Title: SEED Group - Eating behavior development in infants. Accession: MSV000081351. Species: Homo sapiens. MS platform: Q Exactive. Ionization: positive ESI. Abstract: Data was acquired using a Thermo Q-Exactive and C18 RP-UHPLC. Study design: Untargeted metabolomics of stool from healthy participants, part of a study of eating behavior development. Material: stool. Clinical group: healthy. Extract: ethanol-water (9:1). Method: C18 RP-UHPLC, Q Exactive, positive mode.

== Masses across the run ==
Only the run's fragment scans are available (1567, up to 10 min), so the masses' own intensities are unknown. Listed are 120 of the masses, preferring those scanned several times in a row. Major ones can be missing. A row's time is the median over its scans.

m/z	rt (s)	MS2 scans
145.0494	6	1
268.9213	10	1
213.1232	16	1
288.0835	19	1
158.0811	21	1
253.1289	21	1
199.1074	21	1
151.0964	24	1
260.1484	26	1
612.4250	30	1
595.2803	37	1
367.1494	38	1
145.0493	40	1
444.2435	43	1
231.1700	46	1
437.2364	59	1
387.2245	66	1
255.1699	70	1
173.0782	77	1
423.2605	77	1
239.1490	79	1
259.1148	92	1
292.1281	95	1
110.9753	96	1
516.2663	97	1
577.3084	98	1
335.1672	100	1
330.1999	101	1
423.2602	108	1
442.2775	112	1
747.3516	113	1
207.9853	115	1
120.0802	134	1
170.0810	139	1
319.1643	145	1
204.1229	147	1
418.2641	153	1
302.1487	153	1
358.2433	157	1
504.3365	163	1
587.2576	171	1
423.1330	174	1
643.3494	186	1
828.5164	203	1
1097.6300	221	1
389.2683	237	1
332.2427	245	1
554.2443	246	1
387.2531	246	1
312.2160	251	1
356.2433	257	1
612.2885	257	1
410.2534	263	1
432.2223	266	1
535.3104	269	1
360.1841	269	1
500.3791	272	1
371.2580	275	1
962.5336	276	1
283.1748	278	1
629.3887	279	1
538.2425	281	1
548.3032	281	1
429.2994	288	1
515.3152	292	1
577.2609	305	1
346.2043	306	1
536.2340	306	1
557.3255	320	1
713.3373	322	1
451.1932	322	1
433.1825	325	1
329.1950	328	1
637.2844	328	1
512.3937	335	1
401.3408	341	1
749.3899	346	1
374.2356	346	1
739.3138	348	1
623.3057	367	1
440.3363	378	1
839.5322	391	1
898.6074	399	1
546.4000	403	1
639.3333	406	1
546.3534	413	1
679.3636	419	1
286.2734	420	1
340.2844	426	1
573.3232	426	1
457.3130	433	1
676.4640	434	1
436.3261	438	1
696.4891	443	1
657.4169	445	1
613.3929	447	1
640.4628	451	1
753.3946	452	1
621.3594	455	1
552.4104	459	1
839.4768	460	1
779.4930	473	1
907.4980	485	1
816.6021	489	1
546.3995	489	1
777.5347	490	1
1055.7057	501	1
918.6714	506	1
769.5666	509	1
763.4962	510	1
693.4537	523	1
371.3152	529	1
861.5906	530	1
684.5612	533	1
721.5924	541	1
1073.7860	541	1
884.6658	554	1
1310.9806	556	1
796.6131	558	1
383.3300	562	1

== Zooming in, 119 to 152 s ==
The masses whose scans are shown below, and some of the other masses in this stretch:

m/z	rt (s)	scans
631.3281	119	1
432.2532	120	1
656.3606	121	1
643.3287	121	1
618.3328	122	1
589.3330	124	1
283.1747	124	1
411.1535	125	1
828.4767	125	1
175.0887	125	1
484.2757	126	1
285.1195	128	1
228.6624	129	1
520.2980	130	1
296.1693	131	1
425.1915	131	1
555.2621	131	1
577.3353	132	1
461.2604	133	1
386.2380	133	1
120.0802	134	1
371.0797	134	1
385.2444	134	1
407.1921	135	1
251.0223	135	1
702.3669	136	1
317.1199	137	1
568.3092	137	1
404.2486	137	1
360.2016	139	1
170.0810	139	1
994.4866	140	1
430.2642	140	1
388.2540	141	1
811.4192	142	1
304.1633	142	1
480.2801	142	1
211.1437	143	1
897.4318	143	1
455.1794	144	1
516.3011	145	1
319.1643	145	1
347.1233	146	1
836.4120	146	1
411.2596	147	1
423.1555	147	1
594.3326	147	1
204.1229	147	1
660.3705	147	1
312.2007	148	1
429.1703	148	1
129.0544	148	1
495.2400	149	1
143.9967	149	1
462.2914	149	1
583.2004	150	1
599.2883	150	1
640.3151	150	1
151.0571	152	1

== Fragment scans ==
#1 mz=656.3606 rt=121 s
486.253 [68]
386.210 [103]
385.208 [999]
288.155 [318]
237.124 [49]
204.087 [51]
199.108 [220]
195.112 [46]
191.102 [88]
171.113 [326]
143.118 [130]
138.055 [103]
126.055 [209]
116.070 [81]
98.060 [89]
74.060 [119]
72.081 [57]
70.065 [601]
C29H50N7O10+; most likely C29H49N7O10 as [M+H]+. No structure assigned. (p = 0.95). Class: Polypeptides.
Peaks: m/z 70.065 C4H8N+; m/z 72.081 C4H10N+; m/z 74.060 C3H8NO+; m/z 98.060 C5H8NO+; m/z 116.070 C5H10NO2+; m/z 126.055 C6H8NO2+; m/z 138.055 C7H8NO2+; m/z 143.118 C7H15N2O+; m/z 171.113 C8H15N2O2+; m/z 191.102 C7H15N2O4+; m/z 195.112 C10H15N2O2+; m/z 199.108 C9H15N2O3+; m/z 237.124 C12H17N2O3+; m/z 288.155 C12H22N3O5+
Structure candidates for C29H49N7O10 [M+H]+, most likely first: 15% CC(N)C(=O)NC(C(=O)NC(C(=O)N1CCCC1C(=O)N1CCCC1C(=O)NC(C(=O)NC(C)C(=O)O)C(C)O)C(C)O)C(C)C (in silico); 85% none of these

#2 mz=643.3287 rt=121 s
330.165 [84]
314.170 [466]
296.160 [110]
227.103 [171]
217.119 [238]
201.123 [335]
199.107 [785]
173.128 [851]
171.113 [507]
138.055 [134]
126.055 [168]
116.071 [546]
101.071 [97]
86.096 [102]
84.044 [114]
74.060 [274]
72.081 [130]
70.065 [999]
Tentative composition C28H47N6O11+. (p = 0.53).
Peaks: m/z 70.065 C4H8N+; m/z 72.081 C4H10N+; m/z 74.060 C3H8NO+; m/z 84.044 C4H6NO+; m/z 86.096 C5H12N+; m/z 101.071 C4H9N2O+; m/z 116.071 C5H10NO2+; m/z 126.055 C6H8NO2+; m/z 138.055 C7H8NO2+; m/z 171.113 C8H15N2O2+; m/z 173.128 C8H17N2O2+; m/z 199.107 C9H15N2O3+; m/z 201.123 C9H17N2O3+; m/z 296.160 C14H22N3O4+; m/z 314.170 C14H24N3O5+; m/z 330.165 C14H24N3O6+
Structure candidates for C28H46N6O11 [M+H]+, most likely first: 14% CC(N)C(=O)NC(CCC(=O)O)C(=O)NC(CCC(=O)O)C(=O)N1CCCC1C(=O)NC(C(=O)NC(C(=O)O)C(C)C)C(C)C; 8% CCC(C)C(NC(=O)C(CC(=O)O)NC(=O)C(NC(=O)C1CCCN1C(=O)C(N)CCC(=O)O)C(C)CC)C(=O)NCC(=O)O; 78% none of these

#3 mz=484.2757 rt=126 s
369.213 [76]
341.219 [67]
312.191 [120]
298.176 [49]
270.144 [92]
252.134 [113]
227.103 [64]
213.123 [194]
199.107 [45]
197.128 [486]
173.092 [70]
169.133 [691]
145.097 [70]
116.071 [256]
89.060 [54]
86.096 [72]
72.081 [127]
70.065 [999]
C22H38N5O7+; most likely C22H37N5O7 as [M+H]+. No structure assigned. (p = 1.00). Class: Polypeptides.
Peaks: m/z 70.065 C4H8N+; m/z 72.081 C4H10N+; m/z 86.096 C5H12N+; m/z 89.060 C4H9O2+; m/z 116.071 C5H10NO2+; m/z 145.097 C6H13N2O2+; m/z 169.133 C9H17N2O+; m/z 173.092 C7H13N2O3+; m/z 197.128 C10H17N2O2+; m/z 199.107 C9H15N2O3+; m/z 213.123 C10H17N2O3+; m/z 227.103 C10H15N2O4+; m/z 252.134 C12H18N3O3+; m/z 270.144 C12H20N3O4+; m/z 298.176 C14H24N3O4+ loss of C8H14N2O3; m/z 312.191 C15H26N3O4+ loss of C7H12N2O3; m/z 341.219 C16H29N4O4+ loss of C6H9NO3; m/z 369.213 C17H29N4O5+ loss of C5H9NO2

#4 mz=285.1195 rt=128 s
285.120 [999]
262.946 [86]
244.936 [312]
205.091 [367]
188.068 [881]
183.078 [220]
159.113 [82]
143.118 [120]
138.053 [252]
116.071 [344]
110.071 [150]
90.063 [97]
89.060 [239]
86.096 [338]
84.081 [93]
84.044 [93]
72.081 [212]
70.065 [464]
Tentative composition C14H18N2NaO3+. (p = 0.75). Class: Carboxylic acids and derivatives. This scan alone may not settle the call.
Peaks: m/z 70.065 C4H8N+; m/z 72.081 C4H10N+; m/z 84.044 C4H6NO+; m/z 84.081 C5H10N+; m/z 86.096 C5H12N+ loss of C9H6NNaO3; m/z 116.071 C5H10NO2+ loss of C9H8NNaO; m/z 138.053 C5H9NNaO2+ loss of C9H9NO; m/z 143.118 C7H15N2O+ loss of C7H3NaO2; m/z 159.113 C7H15N2O2+ loss of C7H3NaO; m/z 183.078 C11H12NaO+ loss of C3H6N2O2; m/z 188.068 C9H11NNaO2+ loss of C5H7NO; m/z 285.120 C14H18N2NaO3+ (precursor)
Structure candidates for C14H18N2O3 [M+Na]+, most likely first: 13% Prolylyphenylalanine, O=C(O)C(Cc1ccccc1)NC(=O)C1CCCN1; 87% none of these

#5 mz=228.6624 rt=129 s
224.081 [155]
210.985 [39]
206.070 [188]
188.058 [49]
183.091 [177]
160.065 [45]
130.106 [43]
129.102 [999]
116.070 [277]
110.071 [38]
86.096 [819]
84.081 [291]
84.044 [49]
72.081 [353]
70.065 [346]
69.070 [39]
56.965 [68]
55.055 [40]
No confident match or formula.

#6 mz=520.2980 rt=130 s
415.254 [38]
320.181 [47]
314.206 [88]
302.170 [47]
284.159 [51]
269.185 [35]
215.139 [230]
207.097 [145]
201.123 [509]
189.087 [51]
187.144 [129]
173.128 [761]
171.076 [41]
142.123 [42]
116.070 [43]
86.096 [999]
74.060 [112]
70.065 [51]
C22H42N5O9+; most likely C22H41N5O9 as [M+H]+. No structure assigned. (p = 0.80).
Peaks: m/z 70.065 C4H8N+; m/z 74.060 C3H8NO+; m/z 86.096 C5H12N+; m/z 116.070 C5H10NO2+; m/z 142.123 C8H16NO+; m/z 171.076 C7H11N2O3+; m/z 173.128 C8H17N2O2+; m/z 187.144 C9H19N2O2+; m/z 189.087 C7H13N2O4+; m/z 201.123 C9H17N2O3+; m/z 207.097 C7H15N2O5+; m/z 215.139 C10H19N2O3+; m/z 284.159 C13H22N3O4+; m/z 302.170 C13H24N3O5+; m/z 314.206 C15H28N3O4+; m/z 320.181 C13H26N3O6+

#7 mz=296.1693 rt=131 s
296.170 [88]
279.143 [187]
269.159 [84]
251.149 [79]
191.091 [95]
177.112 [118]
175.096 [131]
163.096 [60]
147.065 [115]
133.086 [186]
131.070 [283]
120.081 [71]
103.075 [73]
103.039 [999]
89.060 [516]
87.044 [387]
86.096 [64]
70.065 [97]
The ion is C12H26NO7+. (p = 0.91).
Peaks: m/z 87.044 C4H7O2+; m/z 89.060 C4H9O2+; m/z 103.039 C4H7O3+ loss of C8H19NO4; m/z 103.075 C5H11O2+ loss of C7H15NO5; m/z 131.070 C6H11O3+ loss of C6H15NO4; m/z 147.065 C6H11O4+ loss of C6H15NO3; m/z 163.096 C7H15O4+ loss of C5H11NO3; m/z 175.096 C8H15O4+ loss of C4H11NO3; m/z 177.112 C8H17O4+ loss of C4H9NO3; m/z 191.091 C8H15O5+ loss of C4H11NO2; m/z 251.149 C11H23O6+ loss of CH3NO; m/z 269.159 C11H25O7+ loss of HCN; m/z 279.143 C12H23O7+ loss of NH3; m/z 296.170 C12H26NO7+ (precursor)

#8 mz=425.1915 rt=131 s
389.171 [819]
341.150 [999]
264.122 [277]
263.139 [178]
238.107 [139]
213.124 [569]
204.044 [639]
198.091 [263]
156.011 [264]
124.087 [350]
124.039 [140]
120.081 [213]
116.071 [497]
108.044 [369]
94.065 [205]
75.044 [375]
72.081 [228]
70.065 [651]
C20H29N2O8+; most likely C20H28N2O8 as [M+H]+. No structure assigned. (p = 0.96). Class: Carboxylic acids and derivatives.
Peaks: m/z 70.065 C4H8N+; m/z 72.081 C4H10N+; m/z 75.044 C3H7O2+; m/z 94.065 C6H8N+; m/z 108.044 C6H6NO+; m/z 116.071 C5H10NO2+; m/z 120.081 C8H10N+; m/z 124.039 C6H6NO2+; m/z 198.091 C13H12NO+; m/z 213.124 C10H17N2O3+; m/z 238.107 C12H16NO4+ loss of C8H13NO4; m/z 263.139 C14H19N2O3+ loss of C6H10O5; m/z 264.122 C14H18NO4+ loss of C6H11NO4; m/z 341.150 C19H21N2O4+; m/z 389.171 C20H25N2O6+ loss of 2 H2O
Structure candidates for C20H28N2O8 [M+H]+, most likely first: 9% O=C(CNC(Cc1ccccc1)C(=O)N1CCCC1C(=O)O)C(O)C(O)C(O)CO (in silico); 3% O=C(O)C1CCCN1C(=O)C(Cc1ccccc1)NCC1(O)OC(CO)C(O)C1O (in silico); 88% none of these

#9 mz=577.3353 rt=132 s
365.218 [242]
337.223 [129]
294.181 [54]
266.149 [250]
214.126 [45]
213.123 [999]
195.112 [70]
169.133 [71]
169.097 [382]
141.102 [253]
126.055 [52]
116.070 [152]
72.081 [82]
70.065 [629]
C28H45N6O7+; most likely C28H44N6O7 as [M+H]+. No structure assigned. (p = 0.97). Class: Polypeptides.
Peaks: m/z 70.065 C4H8N+; m/z 72.081 C4H10N+; m/z 116.070 C5H10NO2+; m/z 126.055 C6H8NO2+; m/z 141.102 C7H13N2O+; m/z 169.097 C8H13N2O2+; m/z 169.133 C9H17N2O+; m/z 195.112 C10H15N2O2+; m/z 213.123 C10H17N2O3+; m/z 266.149 C13H20N3O3+; m/z 294.181 C15H24N3O3+; m/z 365.218 C18H29N4O4+
Structure candidates for C28H44N6O7 [M+H]+, most likely first: 19% CC(N)C(=O)N1CCCC1C(=O)N1CCCC1C(=O)NC(C(=O)N1CCCC1C(=O)N1CCCC1C(=O)O)C(C)C (in silico); 81% none of these

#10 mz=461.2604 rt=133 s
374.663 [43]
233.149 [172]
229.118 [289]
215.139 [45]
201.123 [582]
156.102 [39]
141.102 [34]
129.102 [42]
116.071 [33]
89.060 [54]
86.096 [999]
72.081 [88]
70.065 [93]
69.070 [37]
C20H37N4O8+; most likely C20H36N4O8 as [M+H]+. No structure assigned. (p = 0.98).
Peaks: m/z 70.065 C4H8N+; m/z 72.081 C4H10N+; m/z 86.096 C5H12N+; m/z 89.060 C4H9O2+; m/z 129.102 C6H13N2O+; m/z 201.123 C9H17N2O3+; m/z 215.139 C10H19N2O3+; m/z 229.118 C10H17N2O4+; m/z 233.149 C10H21N2O4+

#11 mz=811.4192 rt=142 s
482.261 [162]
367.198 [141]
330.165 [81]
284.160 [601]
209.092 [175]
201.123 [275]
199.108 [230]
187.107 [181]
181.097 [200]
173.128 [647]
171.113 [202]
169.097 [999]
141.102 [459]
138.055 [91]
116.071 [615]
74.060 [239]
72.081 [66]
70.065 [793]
Small ions: 173.128 C8H17N2O2+, 171.113 C8H15N2O2+, 141.102 C7H13N2O+, 138.055 C7H8NO2+, 116.071 C5H10NO2+, 74.060 C3H8NO+, 72.081 C4H10N+, 70.065 C4H8N+.

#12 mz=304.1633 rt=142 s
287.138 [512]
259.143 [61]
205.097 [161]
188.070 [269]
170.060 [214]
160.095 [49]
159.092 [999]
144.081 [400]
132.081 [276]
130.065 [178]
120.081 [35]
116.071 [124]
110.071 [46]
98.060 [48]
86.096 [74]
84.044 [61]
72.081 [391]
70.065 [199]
Likely tryptophylvaline, CC(C)C(NC(=O)C(N)Cc1c[nH]c2ccccc12)C(=O)O or a close isomer (C16H21N3O3, [M+H]+). (p = 0.74). Class: Carboxylic acids and derivatives.
Peaks: m/z 70.065 C4H8N+; m/z 72.081 C4H10N+; m/z 84.044 C4H6NO+; m/z 86.096 C5H12N+; m/z 98.060 C5H8NO+; m/z 110.071 C5H8N3+ loss of C11H14O3; m/z 116.071 C5H10NO2+ loss of C11H12N2O; m/z 130.065 C9H8N+ loss of C7H14N2O3; m/z 132.081 C9H10N+ loss of C7H12N2O3; m/z 144.081 C10H10N+ loss of C6H12N2O3; m/z 159.092 C10H11N2+ loss of C6H11NO3; m/z 170.060 C11H8NO+ loss of C5H14N2O2; m/z 188.070 C11H10NO2+ loss of C5H12N2O; m/z 205.097 C11H13N2O2+ loss of C5H9NO; m/z 259.143 C15H19N2O2+ loss of CH3NO; m/z 287.138 C16H19N2O3+ loss of NH3

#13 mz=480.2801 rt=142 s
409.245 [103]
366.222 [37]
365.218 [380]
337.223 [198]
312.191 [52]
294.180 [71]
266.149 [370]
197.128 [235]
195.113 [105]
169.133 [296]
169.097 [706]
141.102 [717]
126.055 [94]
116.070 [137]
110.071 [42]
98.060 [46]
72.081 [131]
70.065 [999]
C23H38N5O6+; most likely C23H37N5O6 as [M+H]+. No structure assigned. (p = 0.99). Class: Polypeptides.
Peaks: m/z 70.065 C4H8N+; m/z 72.081 C4H10N+; m/z 98.060 C5H8NO+; m/z 110.071 C5H8N3+; m/z 116.070 C5H10NO2+; m/z 126.055 C6H8NO2+; m/z 141.102 C7H13N2O+; m/z 169.097 C8H13N2O2+; m/z 169.133 C9H17N2O+; m/z 195.113 C10H15N2O2+; m/z 197.128 C10H17N2O2+; m/z 266.149 C13H20N3O3+; m/z 294.180 C15H24N3O3+ loss of C8H14N2O3; m/z 312.191 C15H26N3O4+ loss of C8H12N2O2; m/z 337.223 C17H29N4O3+ loss of C6H9NO3; m/z 365.218 C18H29N4O4+ loss of C5H9NO2; m/z 409.245 C20H33N4O5+ loss of C3H5NO
Structure candidates for C23H37N5O6 [M+H]+, most likely first: 15% CC(N)C(=O)N1CCCC1C(=O)N1CCCC1C(=O)NC(C(=O)N1CCCC1C(=O)O)C(C)C (in silico); 9% CC(N)C(=O)N1CCCC1C(=O)NC(C(=O)N1CCCC1C(=O)N1CCCC1C(=O)O)C(C)C; 76% none of these

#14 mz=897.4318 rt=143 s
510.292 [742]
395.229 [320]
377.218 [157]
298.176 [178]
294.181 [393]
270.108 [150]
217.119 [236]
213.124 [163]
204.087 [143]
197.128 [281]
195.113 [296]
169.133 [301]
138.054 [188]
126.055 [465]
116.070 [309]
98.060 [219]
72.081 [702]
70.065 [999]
Small ions: 126.055 C6H8NO2+, 116.070 C5H10NO2+, 98.060 C5H8NO+, 72.081 C4H10N+, 70.065 C4H8N+.

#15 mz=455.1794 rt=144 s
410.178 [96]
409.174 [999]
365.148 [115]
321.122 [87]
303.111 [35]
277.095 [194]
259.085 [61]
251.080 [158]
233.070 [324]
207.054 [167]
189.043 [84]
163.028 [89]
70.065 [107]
Reads as metal adduct ion. (p = 0.56)

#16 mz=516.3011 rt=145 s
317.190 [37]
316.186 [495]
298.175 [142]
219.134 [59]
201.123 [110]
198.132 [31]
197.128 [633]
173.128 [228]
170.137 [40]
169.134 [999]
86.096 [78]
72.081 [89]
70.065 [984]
C23H42N5O8+; most likely C23H41N5O8 as [M+H]+. No structure assigned. (p = 0.99). Class: Polypeptides.
Peaks: m/z 70.065 C4H8N+; m/z 72.081 C4H10N+; m/z 86.096 C5H12N+; m/z 169.134 C9H17N2O+; m/z 173.128 C8H17N2O2+; m/z 197.128 C10H17N2O2+; m/z 201.123 C9H17N2O3+; m/z 219.134 C9H19N2O4+; m/z 298.175 C14H24N3O4+; m/z 316.186 C14H26N3O5+

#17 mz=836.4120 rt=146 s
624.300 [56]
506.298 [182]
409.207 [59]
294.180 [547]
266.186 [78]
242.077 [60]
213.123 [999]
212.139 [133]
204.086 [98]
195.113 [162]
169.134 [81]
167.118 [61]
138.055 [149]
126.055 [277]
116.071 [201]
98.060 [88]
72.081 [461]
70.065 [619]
Small ions: 169.134 C9H17N2O+, 167.118 C9H15N2O+, 138.055 C7H8NO2+, 116.071 C5H10NO2+, 98.060 C5H8NO+, 72.081 C4H10N+, 70.065 C4H8N+.

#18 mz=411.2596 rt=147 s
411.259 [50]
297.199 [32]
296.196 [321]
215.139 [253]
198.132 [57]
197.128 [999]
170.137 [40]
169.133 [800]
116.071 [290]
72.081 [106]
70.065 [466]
C20H35N4O5+; most likely C20H34N4O5 as [M+H]+. No structure assigned. (p = 1.00). Class: Polypeptides.
Peaks: m/z 70.065 C4H8N+; m/z 72.081 C4H10N+; m/z 116.071 C5H10NO2+; m/z 169.133 C9H17N2O+; m/z 197.128 C10H17N2O2+; m/z 215.139 C10H19N2O3+ loss of C10H16N2O2; m/z 296.196 C15H26N3O3+ loss of C5H9NO2; m/z 411.259 C20H35N4O5+ (precursor)
Structure candidates for C20H34N4O5 [M+H]+, most likely first: 21% CC(C)C(N)C(=O)N1CCCC1C(=O)NC(C(=O)N1CCCC1C(=O)O)C(C)C (in silico); 4% Pro-Val-Val-Pro, CC(C)C(NC(=O)C1CCCN1)C(=O)NC(C(=O)N1CCCC1C(=O)O)C(C)C; 75% none of these

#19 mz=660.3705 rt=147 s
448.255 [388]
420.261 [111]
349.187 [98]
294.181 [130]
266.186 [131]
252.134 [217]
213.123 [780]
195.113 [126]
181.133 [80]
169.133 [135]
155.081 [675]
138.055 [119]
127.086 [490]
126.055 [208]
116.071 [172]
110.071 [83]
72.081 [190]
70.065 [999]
C32H50N7O8+; most likely C32H49N7O8 as [M+H]+. No structure assigned. (p = 0.93). Class: Polypeptides.
Peaks: m/z 70.065 C4H8N+; m/z 72.081 C4H10N+; m/z 110.071 C5H8N3+; m/z 116.071 C5H10NO2+; m/z 126.055 C6H8NO2+; m/z 127.086 C6H11N2O+; m/z 138.055 C7H8NO2+; m/z 155.081 C7H11N2O2+; m/z 169.133 C9H17N2O+; m/z 181.133 C10H17N2O+; m/z 195.113 C10H15N2O2+; m/z 213.123 C10H17N2O3+; m/z 252.134 C12H18N3O3+; m/z 266.186 C14H24N3O2+; m/z 294.181 C15H24N3O3+; m/z 448.255 C22H34N5O5+
Structure candidates for C32H49N7O8 [M+H]+, most likely first: 17% CC(C)C(NC(=O)C1CCCN1C(=O)C1CCCN1C(=O)C1CCCN1C(=O)CN)C(=O)N1CCCC1C(=O)N1CCCC1C(=O)O (in silico); 83% none of these

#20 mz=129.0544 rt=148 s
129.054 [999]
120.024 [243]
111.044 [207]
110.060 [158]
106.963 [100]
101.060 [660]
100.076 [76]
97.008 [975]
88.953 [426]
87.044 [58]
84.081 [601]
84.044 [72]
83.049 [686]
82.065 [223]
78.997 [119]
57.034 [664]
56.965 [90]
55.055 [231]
Mass differences fit H2O to 111.044, CO to 101.060, CH2O2 to 83.049, C2H2O3 to 55.055. Small ions: 111.044 C6H7O2+, 101.060 C5H9O2+, 87.044 C4H7O2+, 84.044 C4H6NO+, 83.049 C5H7O+, 57.034 C3H5O+, 55.055 C4H7+.

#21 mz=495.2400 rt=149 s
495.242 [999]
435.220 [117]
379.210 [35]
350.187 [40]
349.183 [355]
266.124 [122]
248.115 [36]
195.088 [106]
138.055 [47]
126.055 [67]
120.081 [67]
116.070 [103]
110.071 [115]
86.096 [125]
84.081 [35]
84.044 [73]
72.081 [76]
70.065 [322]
Mass differences fit C2H4O2 to 435.220, C6H10O4 to 349.183. Small ions: 138.055 C7H8NO2+, 126.055 C6H8NO2+, 120.081 C8H10N+, 116.070 C5H10NO2+, 110.071 C5H8N3+, 86.096 C5H12N+, 84.081 C5H10N+, 84.044 C4H6NO+, 72.081 C4H10N+, 70.065 C4H8N+.

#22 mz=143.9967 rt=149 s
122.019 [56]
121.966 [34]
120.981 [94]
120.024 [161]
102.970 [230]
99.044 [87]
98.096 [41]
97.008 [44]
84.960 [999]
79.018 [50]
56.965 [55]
Reads as inorganic or metal-containing ion. (p = 0.80)

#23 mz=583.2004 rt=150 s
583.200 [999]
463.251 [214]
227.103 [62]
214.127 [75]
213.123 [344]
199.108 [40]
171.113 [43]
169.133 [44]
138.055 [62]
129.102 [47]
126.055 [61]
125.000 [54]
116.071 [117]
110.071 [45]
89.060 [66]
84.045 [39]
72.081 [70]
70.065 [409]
Small ions: 138.055 C7H8NO2+, 129.102 C6H13N2O+, 116.071 C5H10NO2+, 110.071 C5H8N3+, 89.060 C4H9O2+, 84.045 C4H6NO+, 72.081 C4H10N+, 70.065 C4H8N+.

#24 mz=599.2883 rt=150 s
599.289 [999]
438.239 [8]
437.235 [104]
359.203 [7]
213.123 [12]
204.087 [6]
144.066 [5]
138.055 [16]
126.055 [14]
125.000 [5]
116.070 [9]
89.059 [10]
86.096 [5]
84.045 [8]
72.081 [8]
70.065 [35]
Mass differences fit C6H10O5 to 437.235. Small ions: 144.066 C6H10NO3+, 138.055 C7H8NO2+, 126.055 C6H8NO2+, 116.070 C5H10NO2+, 89.059 C4H9O2+, 86.096 C5H12N+, 84.045 C4H6NO+, 72.081 C4H10N+, 70.065 C4H8N+.

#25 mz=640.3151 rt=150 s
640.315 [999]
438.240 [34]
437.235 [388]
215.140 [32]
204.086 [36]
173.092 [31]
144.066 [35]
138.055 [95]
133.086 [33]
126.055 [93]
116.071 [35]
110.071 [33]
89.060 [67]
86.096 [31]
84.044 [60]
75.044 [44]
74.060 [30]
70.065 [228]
C26H51NNaO15+; most likely C26H51NO15 as [M+Na]+. No structure assigned. This ion alone may not settle the call. (p = 0.79).
Peaks: m/z 70.065 C4H8N+; m/z 74.060 C3H8NO+; m/z 75.044 C3H7O2+; m/z 84.044 C4H6NO+; m/z 86.096 C5H12N+; m/z 89.060 C4H9O2+; m/z 116.071 C5H10NO2+; m/z 126.055 C6H8NO2+; m/z 138.055 C7H8NO2+; m/z 144.066 C6H10NO3+; m/z 204.086 C8H14NO5+; m/z 437.235 C18H38NaO10+; m/z 640.315 C26H51NNaO15+ (precursor)

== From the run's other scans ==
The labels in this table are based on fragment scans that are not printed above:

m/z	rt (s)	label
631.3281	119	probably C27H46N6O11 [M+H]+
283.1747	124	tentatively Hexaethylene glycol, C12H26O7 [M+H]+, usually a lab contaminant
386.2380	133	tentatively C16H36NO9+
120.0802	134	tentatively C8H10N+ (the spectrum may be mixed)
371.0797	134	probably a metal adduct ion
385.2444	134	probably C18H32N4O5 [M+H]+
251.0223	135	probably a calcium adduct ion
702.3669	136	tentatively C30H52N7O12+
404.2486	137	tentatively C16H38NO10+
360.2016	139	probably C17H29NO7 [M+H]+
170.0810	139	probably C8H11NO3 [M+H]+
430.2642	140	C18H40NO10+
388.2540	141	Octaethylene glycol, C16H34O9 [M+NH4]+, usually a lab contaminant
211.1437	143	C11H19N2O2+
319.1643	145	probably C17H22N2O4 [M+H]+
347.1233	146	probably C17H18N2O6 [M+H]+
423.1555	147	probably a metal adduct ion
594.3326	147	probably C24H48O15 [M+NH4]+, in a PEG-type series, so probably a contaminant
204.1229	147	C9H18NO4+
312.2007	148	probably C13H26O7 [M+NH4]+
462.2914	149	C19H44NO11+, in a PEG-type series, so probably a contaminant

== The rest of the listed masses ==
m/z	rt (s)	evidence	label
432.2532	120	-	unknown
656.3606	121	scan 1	probably C29H49N7O10 [M+H]+
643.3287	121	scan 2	tentatively C28H47N6O11+
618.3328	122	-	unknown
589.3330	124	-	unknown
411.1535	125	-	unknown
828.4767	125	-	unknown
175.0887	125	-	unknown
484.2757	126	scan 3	probably C22H37N5O7 [M+H]+
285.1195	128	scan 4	tentatively C14H18N2NaO3+
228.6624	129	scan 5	unknown
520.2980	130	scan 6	probably C22H41N5O9 [M+H]+
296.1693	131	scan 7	C12H26NO7+
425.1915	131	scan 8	probably C20H28N2O8 [M+H]+
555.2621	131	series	probably an ethoxylated polymer, one of a series 44.026 Da apart in neutral mass
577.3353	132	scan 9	probably C28H44N6O7 [M+H]+
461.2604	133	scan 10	probably C20H36N4O8 [M+H]+
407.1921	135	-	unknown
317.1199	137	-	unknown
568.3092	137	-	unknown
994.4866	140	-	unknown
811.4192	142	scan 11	unknown
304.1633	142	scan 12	likely tryptophylvaline or an isomer, C16H21N3O3 [M+H]+
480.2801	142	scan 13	probably C23H37N5O6 [M+H]+
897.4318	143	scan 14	unknown
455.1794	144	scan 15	probably a metal adduct ion
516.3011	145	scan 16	probably C23H41N5O8 [M+H]+
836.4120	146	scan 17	unknown
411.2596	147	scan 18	probably C20H34N4O5 [M+H]+
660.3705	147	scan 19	probably C32H49N7O8 [M+H]+
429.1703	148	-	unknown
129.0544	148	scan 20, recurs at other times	unknown (perhaps background, or a peak's tail)
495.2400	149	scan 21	unknown
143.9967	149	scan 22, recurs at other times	probably an inorganic or metal-containing ion (perhaps background, or a peak's tail)
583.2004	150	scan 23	unknown
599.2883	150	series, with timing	probably [M+Na]+ of the molecule that gives 594.3326 (C24H48O15), in a PEG-type series, so probably a contaminant
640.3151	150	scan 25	probably C26H51NO15 [M+Na]+
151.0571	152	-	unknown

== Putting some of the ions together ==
- At 147 s, 2 masses probably come from one molecule, C24H48O15, in a PEG-type series, so probably a contaminant: 594.3326 [M+NH4]+ and 599.2883 [M+Na]+.